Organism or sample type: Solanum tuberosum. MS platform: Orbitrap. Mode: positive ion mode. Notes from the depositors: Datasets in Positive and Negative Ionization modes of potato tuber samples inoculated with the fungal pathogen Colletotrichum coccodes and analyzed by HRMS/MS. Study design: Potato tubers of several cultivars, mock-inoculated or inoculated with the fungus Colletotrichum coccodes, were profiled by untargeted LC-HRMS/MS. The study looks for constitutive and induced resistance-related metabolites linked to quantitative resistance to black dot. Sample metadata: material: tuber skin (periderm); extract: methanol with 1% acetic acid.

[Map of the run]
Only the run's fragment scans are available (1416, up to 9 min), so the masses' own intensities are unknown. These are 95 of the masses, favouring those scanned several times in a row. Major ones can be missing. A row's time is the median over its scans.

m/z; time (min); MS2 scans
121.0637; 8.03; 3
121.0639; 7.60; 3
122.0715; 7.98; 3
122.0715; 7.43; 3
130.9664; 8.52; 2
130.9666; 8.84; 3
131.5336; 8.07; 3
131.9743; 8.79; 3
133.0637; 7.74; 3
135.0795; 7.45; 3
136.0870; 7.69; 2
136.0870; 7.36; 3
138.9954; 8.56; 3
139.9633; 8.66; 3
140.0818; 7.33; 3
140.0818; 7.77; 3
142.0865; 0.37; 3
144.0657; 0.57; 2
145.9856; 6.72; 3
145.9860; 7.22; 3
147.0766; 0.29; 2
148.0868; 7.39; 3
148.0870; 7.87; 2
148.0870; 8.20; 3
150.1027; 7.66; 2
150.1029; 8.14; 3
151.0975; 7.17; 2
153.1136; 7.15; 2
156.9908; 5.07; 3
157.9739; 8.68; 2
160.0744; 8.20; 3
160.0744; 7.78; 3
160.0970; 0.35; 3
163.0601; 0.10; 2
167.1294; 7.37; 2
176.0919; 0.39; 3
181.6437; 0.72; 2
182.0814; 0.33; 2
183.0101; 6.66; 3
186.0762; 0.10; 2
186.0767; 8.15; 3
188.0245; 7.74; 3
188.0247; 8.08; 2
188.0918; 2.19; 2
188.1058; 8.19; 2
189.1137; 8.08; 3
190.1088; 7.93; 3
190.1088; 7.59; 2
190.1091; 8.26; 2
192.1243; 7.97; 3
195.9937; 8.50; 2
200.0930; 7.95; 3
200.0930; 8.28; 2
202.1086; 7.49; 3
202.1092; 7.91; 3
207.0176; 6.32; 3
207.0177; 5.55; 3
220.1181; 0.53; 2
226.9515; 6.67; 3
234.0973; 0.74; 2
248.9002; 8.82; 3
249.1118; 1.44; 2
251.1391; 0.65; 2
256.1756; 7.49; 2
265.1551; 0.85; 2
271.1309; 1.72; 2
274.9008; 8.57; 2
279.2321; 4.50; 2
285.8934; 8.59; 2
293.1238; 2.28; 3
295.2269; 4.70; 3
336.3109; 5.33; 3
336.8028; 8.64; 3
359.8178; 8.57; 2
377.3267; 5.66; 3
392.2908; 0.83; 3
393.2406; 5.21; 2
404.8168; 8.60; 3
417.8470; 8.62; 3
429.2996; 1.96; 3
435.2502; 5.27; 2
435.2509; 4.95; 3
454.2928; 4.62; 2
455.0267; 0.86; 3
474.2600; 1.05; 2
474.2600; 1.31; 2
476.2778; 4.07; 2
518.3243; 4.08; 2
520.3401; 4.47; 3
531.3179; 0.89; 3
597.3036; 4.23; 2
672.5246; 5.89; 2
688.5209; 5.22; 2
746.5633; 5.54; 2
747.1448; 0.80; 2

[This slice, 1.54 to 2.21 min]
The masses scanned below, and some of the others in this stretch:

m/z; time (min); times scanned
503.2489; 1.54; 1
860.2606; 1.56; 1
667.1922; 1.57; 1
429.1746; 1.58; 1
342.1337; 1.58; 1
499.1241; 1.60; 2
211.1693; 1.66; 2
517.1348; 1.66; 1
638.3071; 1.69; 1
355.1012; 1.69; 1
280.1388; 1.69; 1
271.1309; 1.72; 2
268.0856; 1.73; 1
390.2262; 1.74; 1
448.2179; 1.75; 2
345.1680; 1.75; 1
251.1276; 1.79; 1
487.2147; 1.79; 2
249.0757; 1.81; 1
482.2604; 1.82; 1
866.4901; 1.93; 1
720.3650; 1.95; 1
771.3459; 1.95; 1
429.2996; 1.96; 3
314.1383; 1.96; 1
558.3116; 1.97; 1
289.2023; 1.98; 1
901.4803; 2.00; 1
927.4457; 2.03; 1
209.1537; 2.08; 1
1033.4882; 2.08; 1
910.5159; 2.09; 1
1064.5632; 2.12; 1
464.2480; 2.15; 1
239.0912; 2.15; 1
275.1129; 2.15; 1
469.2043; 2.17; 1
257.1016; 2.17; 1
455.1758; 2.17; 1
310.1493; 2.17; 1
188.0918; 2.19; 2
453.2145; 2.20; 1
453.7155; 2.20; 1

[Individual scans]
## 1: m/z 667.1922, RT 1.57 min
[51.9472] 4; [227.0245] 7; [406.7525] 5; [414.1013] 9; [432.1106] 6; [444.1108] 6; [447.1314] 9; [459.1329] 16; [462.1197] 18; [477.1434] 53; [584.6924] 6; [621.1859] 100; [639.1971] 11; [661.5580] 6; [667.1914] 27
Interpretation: Precursor loses CO to 639.1971, CH2O2 to 621.1859. Tentative formulas, best first: C36H31N2O11+, score 0.37. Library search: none.

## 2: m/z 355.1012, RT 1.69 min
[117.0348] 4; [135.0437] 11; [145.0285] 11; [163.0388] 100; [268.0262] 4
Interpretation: Likely Chlorogenic Acid, O=C(C=Cc1ccc(O)c(O)c1)OC1CC(O)(C(=O)O)CC(O)C1O (C16H18O9, [M+H]+). Estimated probability 0.86. Likely class: Cinnamic acids and derivatives.
Possible structures for C16H18O9 [M+H]+ (probability): Chlorogenic Acid, O=C(C=Cc1ccc(O)c(O)c1)OC1CC(O)(C(=O)O)CC(O)C1O: 86%; Cryptochlorogenic acid, O=C(C=Cc1ccc(O)c(O)c1)OC1C(O)CC(O)(C(=O)O)CC1O: 4%; not listed: 10%
Peak assignments: 163.0388 C9H7O3+ caffeoyl acylium; 145.0285 C9H5O2+; 135.0437 C8H7O2+ (*C=Cc1ccc(O)c(O)c1); 117.0348 C8H5O+

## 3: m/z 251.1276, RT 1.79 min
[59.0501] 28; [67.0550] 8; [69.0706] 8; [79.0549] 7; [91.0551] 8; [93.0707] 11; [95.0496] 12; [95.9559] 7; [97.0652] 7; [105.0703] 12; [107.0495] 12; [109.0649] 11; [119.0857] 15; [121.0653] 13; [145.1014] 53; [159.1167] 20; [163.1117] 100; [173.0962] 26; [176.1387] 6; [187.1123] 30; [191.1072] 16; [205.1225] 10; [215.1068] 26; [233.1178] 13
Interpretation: Ion formula C14H19O4+; adduct and structure open. Estimated probability 1.00.
Peak assignments: 233.1178 C14H17O3+ (loss of H2O); 215.1068 C14H15O2+ (loss of 2 H2O); 205.1225 C13H17O2+ (loss of CH2O2); 191.1072 C12H15O2+ (loss of C2H4O2); 187.1123 C13H15O+ (loss of CH2O2 + H2O); 173.0962 C12H13O+ (loss of C2H6O3); 163.1117 C11H15O+ (loss of C3H4O3); 159.1167 C12H15+ (loss of C2H4O4); 145.1014 C11H13+; 121.0653 C8H9O+; 119.0857 C9H11+; 109.0649 C7H9O+; 107.0495 C7H7O+; 105.0703 C8H9+; 97.0652 C6H9O+; 95.0496 C6H7O+; 93.0707 C7H9+; 91.0551 C7H7+; 79.0549 C6H7+; 69.0706 C5H9+; 67.0550 C5H7+; 59.0501 C3H7O+

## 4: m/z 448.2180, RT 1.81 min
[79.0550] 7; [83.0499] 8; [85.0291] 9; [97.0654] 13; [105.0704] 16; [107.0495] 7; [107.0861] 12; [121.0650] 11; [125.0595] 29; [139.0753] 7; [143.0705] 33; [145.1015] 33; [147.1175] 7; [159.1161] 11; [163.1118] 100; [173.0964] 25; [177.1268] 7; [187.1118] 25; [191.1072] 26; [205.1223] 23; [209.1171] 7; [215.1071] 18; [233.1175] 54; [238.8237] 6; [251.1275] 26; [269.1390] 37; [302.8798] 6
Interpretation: C20H34NO10+; most likely C20H30O10 as [M+NH4]+. No structure assigned. Estimated probability 0.98.
Possible structures for C20H30O10 [M+NH4]+ (probability): CC(C=CC(=O)O)=CC=CCC(OC1OC(CO)C(O)C(O)C1O)C(C)CC(=O)O: 41%; not listed: 59%
Peak assignments: 269.1390 C14H21O5+; 251.1275 C14H19O4+; 233.1175 C14H17O3+; 215.1071 C14H15O2+; 209.1171 C12H17O3+; 205.1223 C13H17O2+; 191.1072 C12H15O2+; 187.1118 C13H15O+; 173.0964 C12H13O+; 163.1118 C11H15O+; 147.1175 C11H15+; 145.1015 C11H13+; 143.0705 C7H11O3+; 139.0753 C8H11O2+; 125.0595 C7H9O2+; 121.0650 C8H9O+; 107.0861 C8H11+; 107.0495 C7H7O+; 105.0704 C8H9+; 97.0654 C6H9O+; 85.0291 C4H5O2+; 83.0499 C5H7O+; 79.0550 C6H7+

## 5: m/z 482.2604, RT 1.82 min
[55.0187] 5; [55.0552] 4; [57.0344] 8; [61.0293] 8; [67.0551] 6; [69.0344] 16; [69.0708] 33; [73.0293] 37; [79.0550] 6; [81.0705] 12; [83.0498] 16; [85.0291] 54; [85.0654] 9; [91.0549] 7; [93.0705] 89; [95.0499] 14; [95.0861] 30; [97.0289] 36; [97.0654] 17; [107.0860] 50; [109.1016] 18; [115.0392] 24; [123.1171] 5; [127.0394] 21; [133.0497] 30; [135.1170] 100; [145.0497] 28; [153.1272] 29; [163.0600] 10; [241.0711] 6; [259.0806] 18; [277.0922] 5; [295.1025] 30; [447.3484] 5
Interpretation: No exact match. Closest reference: [(1S,5R)-6,6-Dimethylbicyclo[3.1.1]hept-2-en-2-yl]methyl 6-O-alpha-L-arabinopyranosyl-beta-D-glucopyranoside, CC1(C)C2CC=C(COC3OC(COC4OCC(O)C(O)C4O)C(O)C(O)C3O)C1C2 ([M+NH4]+ 464.2490), shifted by +18.0106 (+H2O). That gives C21H40NO11+. The scaffold is a hypothesis.
Peak assignments: 295.1025 C11H19O9+; 277.0922 C11H17O8+; 241.0711 C11H13O6+; 163.0600 C6H11O5+; 153.1272 C10H17O+; 145.0497 C6H9O4+; 135.1170 C10H15+; 133.0497 C5H9O4+; 127.0394 C6H7O3+; 115.0392 C5H7O3+; 107.0860 C8H11+; 97.0654 C6H9O+; 97.0289 C5H5O2+; 95.0499 C6H7O+; 93.0705 C7H9+; 91.0549 C7H7+; 85.0291 C4H5O2+; 79.0550 C6H7+; 73.0293 C3H5O2+; 69.0708 C5H9+; 69.0344 C4H5O+; 61.0293 C2H5O2+; 57.0344 C3H5O+; 55.0552 C4H7+; 55.0187 C3H3O+

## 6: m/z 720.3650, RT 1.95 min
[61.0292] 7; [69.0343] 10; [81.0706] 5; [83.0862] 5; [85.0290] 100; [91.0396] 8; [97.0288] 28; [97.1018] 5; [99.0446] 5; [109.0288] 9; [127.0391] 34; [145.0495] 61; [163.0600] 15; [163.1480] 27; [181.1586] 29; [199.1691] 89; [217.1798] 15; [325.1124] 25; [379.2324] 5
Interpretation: C30H58NO18+; most likely C30H54O18 as [M+NH4]+. No structure assigned. Estimated probability 0.95.
Peak assignments: 379.2324 C18H35O8+; 325.1124 C12H21O10+; 217.1798 C12H25O3+; 199.1691 C12H23O2+; 181.1586 C12H21O+; 163.1480 C12H19+; 163.0600 C6H11O5+; 145.0495 C6H9O4+; 127.0391 C6H7O3+; 109.0288 C6H5O2+; 99.0446 C5H7O2+; 97.1018 C7H13+; 97.0288 C5H5O2+; 91.0396 C3H7O3+; 85.0290 C4H5O2+; 83.0862 C6H11+; 81.0706 C6H9+; 69.0343 C4H5O+; 61.0292 C2H5O2+

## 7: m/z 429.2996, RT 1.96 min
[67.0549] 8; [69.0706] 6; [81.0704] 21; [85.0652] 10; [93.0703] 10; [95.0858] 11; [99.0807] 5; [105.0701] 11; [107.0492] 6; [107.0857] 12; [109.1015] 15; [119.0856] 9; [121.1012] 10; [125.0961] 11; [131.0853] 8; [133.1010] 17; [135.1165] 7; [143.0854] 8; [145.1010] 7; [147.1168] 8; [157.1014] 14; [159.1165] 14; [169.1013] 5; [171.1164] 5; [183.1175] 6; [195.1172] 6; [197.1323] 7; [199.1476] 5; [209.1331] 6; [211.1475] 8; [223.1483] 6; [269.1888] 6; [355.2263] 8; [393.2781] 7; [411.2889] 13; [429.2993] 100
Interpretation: Ion formula C27H41O4+; adduct and structure open. Estimated probability 1.00.
Peak assignments: 429.2993 C27H41O4+ precursor; 411.2889 C27H39O3+ (loss of H2O); 355.2263 C23H31O3+ (loss of C4H10O); 223.1483 C17H19+; 209.1331 C16H17+; 197.1323 C15H17+; 195.1172 C15H15+; 183.1175 C14H15+; 171.1164 C13H15+; 169.1013 C13H13+; 159.1165 C12H15+; 157.1014 C12H13+; 147.1168 C11H15+; 145.1010 C11H13+; 143.0854 C11H11+; 135.1165 C10H15+; 133.1010 C10H13+; 131.0853 C10H11+; 125.0961 C8H13O+; 121.1012 C9H13+; 119.0856 C9H11+; 109.1015 C8H13+; 107.0857 C8H11+; 107.0492 C7H7O+; 105.0701 C8H9+; 99.0807 C6H11O+; 95.0858 C7H11+; 93.0703 C7H9+; 85.0652 C5H9O+; 81.0704 C6H9+; 69.0706 C5H9+; 67.0549 C5H7+

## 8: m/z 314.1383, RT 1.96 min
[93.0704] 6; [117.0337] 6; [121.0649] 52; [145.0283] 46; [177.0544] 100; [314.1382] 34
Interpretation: Level 2: feruloyltyramine | C18H19NO4 | [M+H]+ | c1(OC)cc(C=CC(=O)NCCc2ccc(O)cc2)ccc1O Isomers are not excluded. Belongs to Benzenoids > Phenols.
Peak assignments: 314.1382 C18H20NO4+ precursor; 177.0544 C10H9O3+ feruloyl acylium; 145.0283 C9H5O2+; 121.0649 C8H9O+ (*CCc1ccc(O)cc1); 117.0337 C8H5O+; 93.0704 C7H9+

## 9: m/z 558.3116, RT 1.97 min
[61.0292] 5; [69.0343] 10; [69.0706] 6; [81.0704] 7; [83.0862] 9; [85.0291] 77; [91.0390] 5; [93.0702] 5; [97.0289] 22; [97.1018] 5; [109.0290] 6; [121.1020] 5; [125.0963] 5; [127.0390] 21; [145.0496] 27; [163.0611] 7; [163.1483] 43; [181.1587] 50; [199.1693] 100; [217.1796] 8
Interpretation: C24H48NO13+; most likely C24H44O13 as [M+NH4]+. No structure assigned. Estimated probability 0.98.
Peak assignments: 217.1796 C12H25O3+; 199.1693 C12H23O2+; 181.1587 C12H21O+; 163.1483 C12H19+; 163.0611 C6H11O5+; 145.0496 C6H9O4+; 127.0390 C6H7O3+; 125.0963 C8H13O+; 121.1020 C9H13+; 109.0290 C6H5O2+; 97.1018 C7H13+; 97.0289 C5H5O2+; 93.0702 C7H9+; 91.0390 C3H7O3+; 85.0291 C4H5O2+; 83.0862 C6H11+; 81.0704 C6H9+; 69.0706 C5H9+; 69.0343 C4H5O+; 61.0292 C2H5O2+

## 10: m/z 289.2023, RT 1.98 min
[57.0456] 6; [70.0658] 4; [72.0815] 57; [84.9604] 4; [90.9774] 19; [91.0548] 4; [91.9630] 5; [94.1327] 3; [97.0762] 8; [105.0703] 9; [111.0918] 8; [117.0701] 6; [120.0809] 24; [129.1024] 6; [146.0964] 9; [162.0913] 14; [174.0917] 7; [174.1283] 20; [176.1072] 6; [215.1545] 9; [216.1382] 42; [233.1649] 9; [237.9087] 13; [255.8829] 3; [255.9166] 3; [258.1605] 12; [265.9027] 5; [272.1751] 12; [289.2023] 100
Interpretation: Formula C16H24N4O ([M+H]+), rings plus double bonds: 7. No structure assigned.
Peak assignments: 289.2023 C16H25N4O+ precursor; 258.1605 C15H20N3O+ (loss of CH5N); 233.1649 C14H21N2O+ (loss of C2H4N2); 216.1382 C14H18NO+ (loss of C2H7N3); 215.1545 C14H19N2+ (loss of C2H6N2O); 176.1072 C11H14NO+; 174.1283 C12H16N+; 174.0917 C11H12NO+; 162.0913 C10H12NO+; 146.0964 C10H12N+; 129.1024 C6H13N2O+; 120.0809 C8H10N+; 117.0701 C9H9+; 111.0918 C6H11N2+; 105.0703 C8H9+; 97.0762 C5H9N2+; 91.0548 C7H7+; 72.0815 C4H10N+; 70.0658 C4H8N+; 57.0456 C2H5N2+

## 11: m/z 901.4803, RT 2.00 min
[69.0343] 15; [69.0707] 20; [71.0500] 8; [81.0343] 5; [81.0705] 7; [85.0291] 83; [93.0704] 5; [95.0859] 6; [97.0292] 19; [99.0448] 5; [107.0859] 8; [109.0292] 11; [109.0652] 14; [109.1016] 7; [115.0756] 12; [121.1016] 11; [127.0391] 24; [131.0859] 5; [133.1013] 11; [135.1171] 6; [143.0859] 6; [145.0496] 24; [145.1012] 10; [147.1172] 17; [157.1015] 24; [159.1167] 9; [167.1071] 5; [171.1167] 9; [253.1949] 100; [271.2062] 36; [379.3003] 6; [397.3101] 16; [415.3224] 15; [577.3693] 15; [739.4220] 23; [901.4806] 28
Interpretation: Ion formula C45H73O18+; adduct and structure open. Estimated probability 0.99. Likely class: Steroids and steroid derivatives.
Peak assignments: 901.4806 C45H73O18+ precursor; 415.3224 C27H43O3+; 397.3101 C27H41O2+; 379.3003 C27H39O+; 271.2062 C19H27O+; 253.1949 C19H25+; 171.1167 C13H15+; 167.1071 C10H15O2+; 159.1167 C12H15+; 157.1015 C12H13+; 147.1172 C11H15+; 145.1012 C11H13+; 145.0496 C6H9O4+; 143.0859 C11H11+; 135.1171 C10H15+; 133.1013 C10H13+; 131.0859 C10H11+; 127.0391 C6H7O3+; 121.1016 C9H13+; 115.0756 C6H11O2+; 109.1016 C8H13+; 109.0652 C7H9O+; 109.0292 C6H5O2+; 107.0859 C8H11+; 99.0448 C5H7O2+; 97.0292 C5H5O2+; 95.0859 C7H11+; 93.0704 C7H9+; 85.0291 C4H5O2+; 81.0705 C6H9+; 81.0343 C5H5O+; 71.0500 C4H7O+; 69.0707 C5H9+; 69.0343 C4H5O+

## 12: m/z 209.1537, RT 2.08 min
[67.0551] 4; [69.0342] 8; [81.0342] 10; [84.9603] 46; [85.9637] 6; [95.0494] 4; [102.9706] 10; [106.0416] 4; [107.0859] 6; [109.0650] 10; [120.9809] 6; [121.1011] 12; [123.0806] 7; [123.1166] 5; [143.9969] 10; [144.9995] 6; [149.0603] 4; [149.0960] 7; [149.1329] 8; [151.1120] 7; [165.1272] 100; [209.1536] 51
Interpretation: Ion formula C13H21O2+; adduct and structure open. Estimated probability 1.00.
Peak assignments: 209.1536 C13H21O2+ precursor; 165.1272 C11H17O+ (loss of C2H4O); 151.1120 C10H15O+ (loss of C3H6O); 149.1329 C11H17+ (loss of C2H4O2); 149.0960 C10H13O+ (loss of C3H8O); 123.1166 C9H15+ (loss of C4H6O2); 123.0806 C8H11O+ (loss of C5H10O); 121.1011 C9H13+ (loss of C4H8O2); 109.0650 C7H9O+; 107.0859 C8H11+; 95.0494 C6H7O+; 81.0342 C5H5O+; 69.0342 C4H5O+; 67.0551 C5H7+

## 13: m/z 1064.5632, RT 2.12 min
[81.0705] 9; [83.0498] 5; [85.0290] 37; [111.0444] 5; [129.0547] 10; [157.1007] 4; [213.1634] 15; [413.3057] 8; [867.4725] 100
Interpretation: C51H86NO22+; most likely C51H82O22 as [M+NH4]+. No structure assigned. Estimated probability 0.95. Likely class: Steroids and steroid derivatives.
Peak assignments: 867.4725 C45H71O16+; 413.3057 C27H41O3+; 213.1634 C16H21+; 157.1007 C12H13+; 129.0547 C6H9O3+; 111.0444 C6H7O2+; 85.0290 C4H5O2+; 83.0498 C5H7O+; 81.0705 C6H9+

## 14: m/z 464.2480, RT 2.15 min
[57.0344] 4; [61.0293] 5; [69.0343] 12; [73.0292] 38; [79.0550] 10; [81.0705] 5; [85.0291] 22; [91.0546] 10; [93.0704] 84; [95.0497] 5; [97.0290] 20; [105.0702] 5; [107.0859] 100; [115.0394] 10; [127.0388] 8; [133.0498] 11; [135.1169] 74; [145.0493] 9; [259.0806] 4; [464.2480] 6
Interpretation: C21H34O10, [M+NH4]+: CC1(C)C2CC=C(COC3OC(COC4OCC(O)(CO)C4O)C(O)C(O)C3O)C1C2 or an isomer (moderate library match). Ambiguous: [(1S,5R)-6,6-Dimethylbicyclo[3.1.1]hept-2-en-2-yl]methyl 6-O-alpha-L-arabinopyranosyl-beta-D-glucopyranoside (CC1(C)C2CC=C(COC3OC(COC4OCC(O)C(O)C4O)C(O)C(O)C3O)C1C2) fits too. Compound class: Lipids and lipid-like molecules / Prenol lipids.
Peak assignments: 464.2480 C21H38NO10+ precursor; 145.0493 C6H9O4+; 135.1169 C10H15+; 133.0498 C5H9O4+; 127.0388 C6H7O3+; 115.0394 C5H7O3+; 107.0859 C8H11+; 105.0702 C8H9+; 97.0290 C5H5O2+; 95.0497 C6H7O+; 93.0704 C7H9+; 91.0546 C7H7+; 85.0291 C4H5O2+; 81.0705 C6H9+; 79.0550 C6H7+; 73.0292 C3H5O2+; 69.0343 C4H5O+; 61.0293 C2H5O2+; 57.0344 C3H5O+

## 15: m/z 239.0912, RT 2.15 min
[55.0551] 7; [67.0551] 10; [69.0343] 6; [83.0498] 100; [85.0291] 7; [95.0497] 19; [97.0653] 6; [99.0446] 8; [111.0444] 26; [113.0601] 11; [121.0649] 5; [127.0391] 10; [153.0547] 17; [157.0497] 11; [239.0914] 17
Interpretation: Ion formula C12H15O5+; adduct and structure open. Estimated probability 0.96.
Peak assignments: 239.0914 C12H15O5+ precursor; 157.0497 C7H9O4+ (loss of C5H6O); 153.0547 C8H9O3+ (loss of C4H6O2); 127.0391 C6H7O3+; 121.0649 C8H9O+; 113.0601 C6H9O2+; 111.0444 C6H7O2+; 99.0446 C5H7O2+; 97.0653 C6H9O+; 95.0497 C6H7O+; 85.0291 C4H5O2+; 83.0498 C5H7O+; 69.0343 C4H5O+; 67.0551 C5H7+; 55.0551 C4H7+

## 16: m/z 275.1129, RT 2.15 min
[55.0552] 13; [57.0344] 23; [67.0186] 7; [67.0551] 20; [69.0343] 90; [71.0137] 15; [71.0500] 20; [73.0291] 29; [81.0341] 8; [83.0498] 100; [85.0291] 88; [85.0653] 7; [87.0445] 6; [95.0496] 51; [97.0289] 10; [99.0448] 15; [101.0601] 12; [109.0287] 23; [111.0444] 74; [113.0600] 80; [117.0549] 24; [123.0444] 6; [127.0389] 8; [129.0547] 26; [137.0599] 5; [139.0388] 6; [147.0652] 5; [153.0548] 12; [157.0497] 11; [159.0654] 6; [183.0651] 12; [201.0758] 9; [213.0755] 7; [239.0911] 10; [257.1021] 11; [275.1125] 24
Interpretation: Tentative composition C12H19O7+. Estimated probability 0.73.
Peak assignments: 275.1125 C12H19O7+ precursor; 257.1021 C12H17O6+ (loss of H2O); 239.0911 C12H15O5+ (loss of 2 H2O); 213.0755 C10H13O5+ (loss of C2H6O2); 201.0758 C9H13O5+ (loss of C3H6O2); 183.0651 C9H11O4+ (loss of C3H8O3); 159.0654 C7H11O4+; 157.0497 C7H9O4+; 153.0548 C8H9O3+; 147.0652 C6H11O4+; 139.0388 C7H7O3+; 137.0599 C8H9O2+; 129.0547 C6H9O3+; 127.0389 C6H7O3+; 123.0444 C7H7O2+; 117.0549 C5H9O3+; 113.0600 C6H9O2+; 111.0444 C6H7O2+; 109.0287 C6H5O2+; 101.0601 C5H9O2+; 99.0448 C5H7O2+; 97.0289 C5H5O2+; 95.0496 C6H7O+; 87.0445 C4H7O2+; 85.0653 C5H9O+; 85.0291 C4H5O2+; 83.0498 C5H7O+; 81.0341 C5H5O+; 73.0291 C3H5O2+; 71.0500 C4H7O+; 71.0137 C3H3O2+; 69.0343 C4H5O+; 67.0551 C5H7+; 67.0186 C4H3O+; 57.0344 C3H5O+; 55.0552 C4H7+

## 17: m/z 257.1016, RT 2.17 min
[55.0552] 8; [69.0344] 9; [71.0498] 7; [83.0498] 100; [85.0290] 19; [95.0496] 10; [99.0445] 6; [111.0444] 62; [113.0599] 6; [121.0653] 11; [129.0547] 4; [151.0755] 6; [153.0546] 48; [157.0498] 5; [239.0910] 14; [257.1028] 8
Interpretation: Ion formula C12H17O6+; adduct and structure open. Another ion of the same compound would help confirm this. Estimated probability 0.93.
Peak assignments: 257.1028 C12H17O6+ precursor; 239.0910 C12H15O5+ (loss of H2O); 157.0498 C7H9O4+; 153.0546 C8H9O3+; 151.0755 C9H11O2+; 129.0547 C6H9O3+; 121.0653 C8H9O+; 113.0599 C6H9O2+; 111.0444 C6H7O2+; 99.0445 C5H7O2+; 95.0496 C6H7O+; 85.0290 C4H5O2+; 83.0498 C5H7O+; 71.0498 C4H7O+; 69.0344 C4H5O+; 55.0552 C4H7+

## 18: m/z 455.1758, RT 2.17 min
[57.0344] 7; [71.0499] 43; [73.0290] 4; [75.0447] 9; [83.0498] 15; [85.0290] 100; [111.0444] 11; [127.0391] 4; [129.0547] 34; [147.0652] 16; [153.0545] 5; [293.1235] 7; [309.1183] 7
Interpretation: Ion formula C18H31O13+; adduct and structure open. Estimated probability 0.99. Likely class: Organooxygen compounds.
Peak assignments: 309.1183 C12H21O9+; 293.1235 C12H21O8+; 153.0545 C8H9O3+; 147.0652 C6H11O4+; 129.0547 C6H9O3+; 127.0391 C6H7O3+; 111.0444 C6H7O2+; 85.0290 C4H5O2+; 83.0498 C5H7O+; 75.0447 C3H7O2+; 73.0290 C3H5O2+; 71.0499 C4H7O+; 57.0344 C3H5O+

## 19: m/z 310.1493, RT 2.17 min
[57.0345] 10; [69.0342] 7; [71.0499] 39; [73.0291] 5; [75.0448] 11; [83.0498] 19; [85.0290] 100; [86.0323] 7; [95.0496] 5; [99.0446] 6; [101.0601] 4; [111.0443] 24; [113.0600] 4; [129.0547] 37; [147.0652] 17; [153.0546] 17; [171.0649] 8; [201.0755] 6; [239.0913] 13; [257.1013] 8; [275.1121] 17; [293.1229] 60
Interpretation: Ion C12H24NO8+; neutral C12H20O8, RDBE 3; structure open.
Peak assignments: 293.1229 C12H21O8+ (loss of NH3); 275.1121 C12H19O7+ (loss of H2O + NH3); 239.0913 C12H15O5+; 201.0755 C9H13O5+; 153.0546 C8H9O3+; 147.0652 C6H11O4+; 129.0547 C6H9O3+; 113.0600 C6H9O2+; 111.0443 C6H7O2+; 101.0601 C5H9O2+; 99.0446 C5H7O2+; 95.0496 C6H7O+; 85.0290 C4H5O2+; 83.0498 C5H7O+; 75.0448 C3H7O2+; 73.0291 C3H5O2+; 71.0499 C4H7O+; 69.0342 C4H5O+; 57.0345 C3H5O+

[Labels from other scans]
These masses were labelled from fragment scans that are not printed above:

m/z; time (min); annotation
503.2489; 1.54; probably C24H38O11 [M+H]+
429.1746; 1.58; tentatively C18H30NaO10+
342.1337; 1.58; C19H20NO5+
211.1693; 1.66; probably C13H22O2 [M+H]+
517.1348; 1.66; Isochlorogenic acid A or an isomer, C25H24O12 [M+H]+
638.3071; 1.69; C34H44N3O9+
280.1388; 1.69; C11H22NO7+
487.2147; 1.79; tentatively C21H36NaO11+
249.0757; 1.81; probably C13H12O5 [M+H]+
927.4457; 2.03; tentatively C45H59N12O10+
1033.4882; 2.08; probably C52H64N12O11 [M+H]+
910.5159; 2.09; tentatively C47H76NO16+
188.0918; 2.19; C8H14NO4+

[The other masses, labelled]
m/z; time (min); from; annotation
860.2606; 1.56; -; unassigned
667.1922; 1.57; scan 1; unassigned
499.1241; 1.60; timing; probably [M+H-H2O]+ of the molecule that gives 517.1348 (Isochlorogenic acid A or an isomer)
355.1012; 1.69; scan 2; likely Chlorogenic Acid, C16H18O9 [M+H]+
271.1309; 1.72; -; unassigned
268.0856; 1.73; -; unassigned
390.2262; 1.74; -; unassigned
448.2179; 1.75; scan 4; probably C20H30O10 [M+NH4]+
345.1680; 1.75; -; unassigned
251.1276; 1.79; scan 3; C14H19O4+
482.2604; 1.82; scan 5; C21H40NO11+
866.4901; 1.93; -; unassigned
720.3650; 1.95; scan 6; probably C30H54O18 [M+NH4]+
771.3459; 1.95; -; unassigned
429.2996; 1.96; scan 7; C27H41O4+
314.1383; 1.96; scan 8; putatively feruloyltyramine, C18H19NO4 [M+H]+
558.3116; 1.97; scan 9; probably C24H44O13 [M+NH4]+
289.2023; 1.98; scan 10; probably C16H24N4O [M+H]+
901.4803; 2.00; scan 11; C45H73O18+
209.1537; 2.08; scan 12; C13H21O2+
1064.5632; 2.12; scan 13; probably C51H82O22 [M+NH4]+
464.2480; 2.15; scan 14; tentatively CC1(C)C2CC=C(COC3OC(COC4OCC(O)(CO)C4O)C(O)C(O)C3O)C1C2 or an isomer, C21H34O10 [M+NH4]+
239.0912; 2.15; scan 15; C12H15O5+
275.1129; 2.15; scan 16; tentatively C12H19O7+
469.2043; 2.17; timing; probably [M+Na]+ of the molecule that gives 464.2480 (C21H34O10)
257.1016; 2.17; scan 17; probably C12H17O6+
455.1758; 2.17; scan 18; C18H31O13+
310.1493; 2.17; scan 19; C12H24NO8+
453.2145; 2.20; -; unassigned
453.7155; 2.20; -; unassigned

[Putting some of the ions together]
- At 1.66 min, 2 masses probably come from one molecule, Isochlorogenic acid A or an isomer (C25H24O12): 517.1348 [M+H]+ and 499.1241 [M+H-H2O]+.
- At 2.15 min, 2 masses probably come from one molecule, tentatively CC1(C)C2CC=C(COC3OC(COC4OCC(O)(CO)C4O)C(O)C(O)C3O)C1C2 or an isomer (C21H34O10): 464.2480 [M+NH4]+ and 469.2043 [M+Na]+.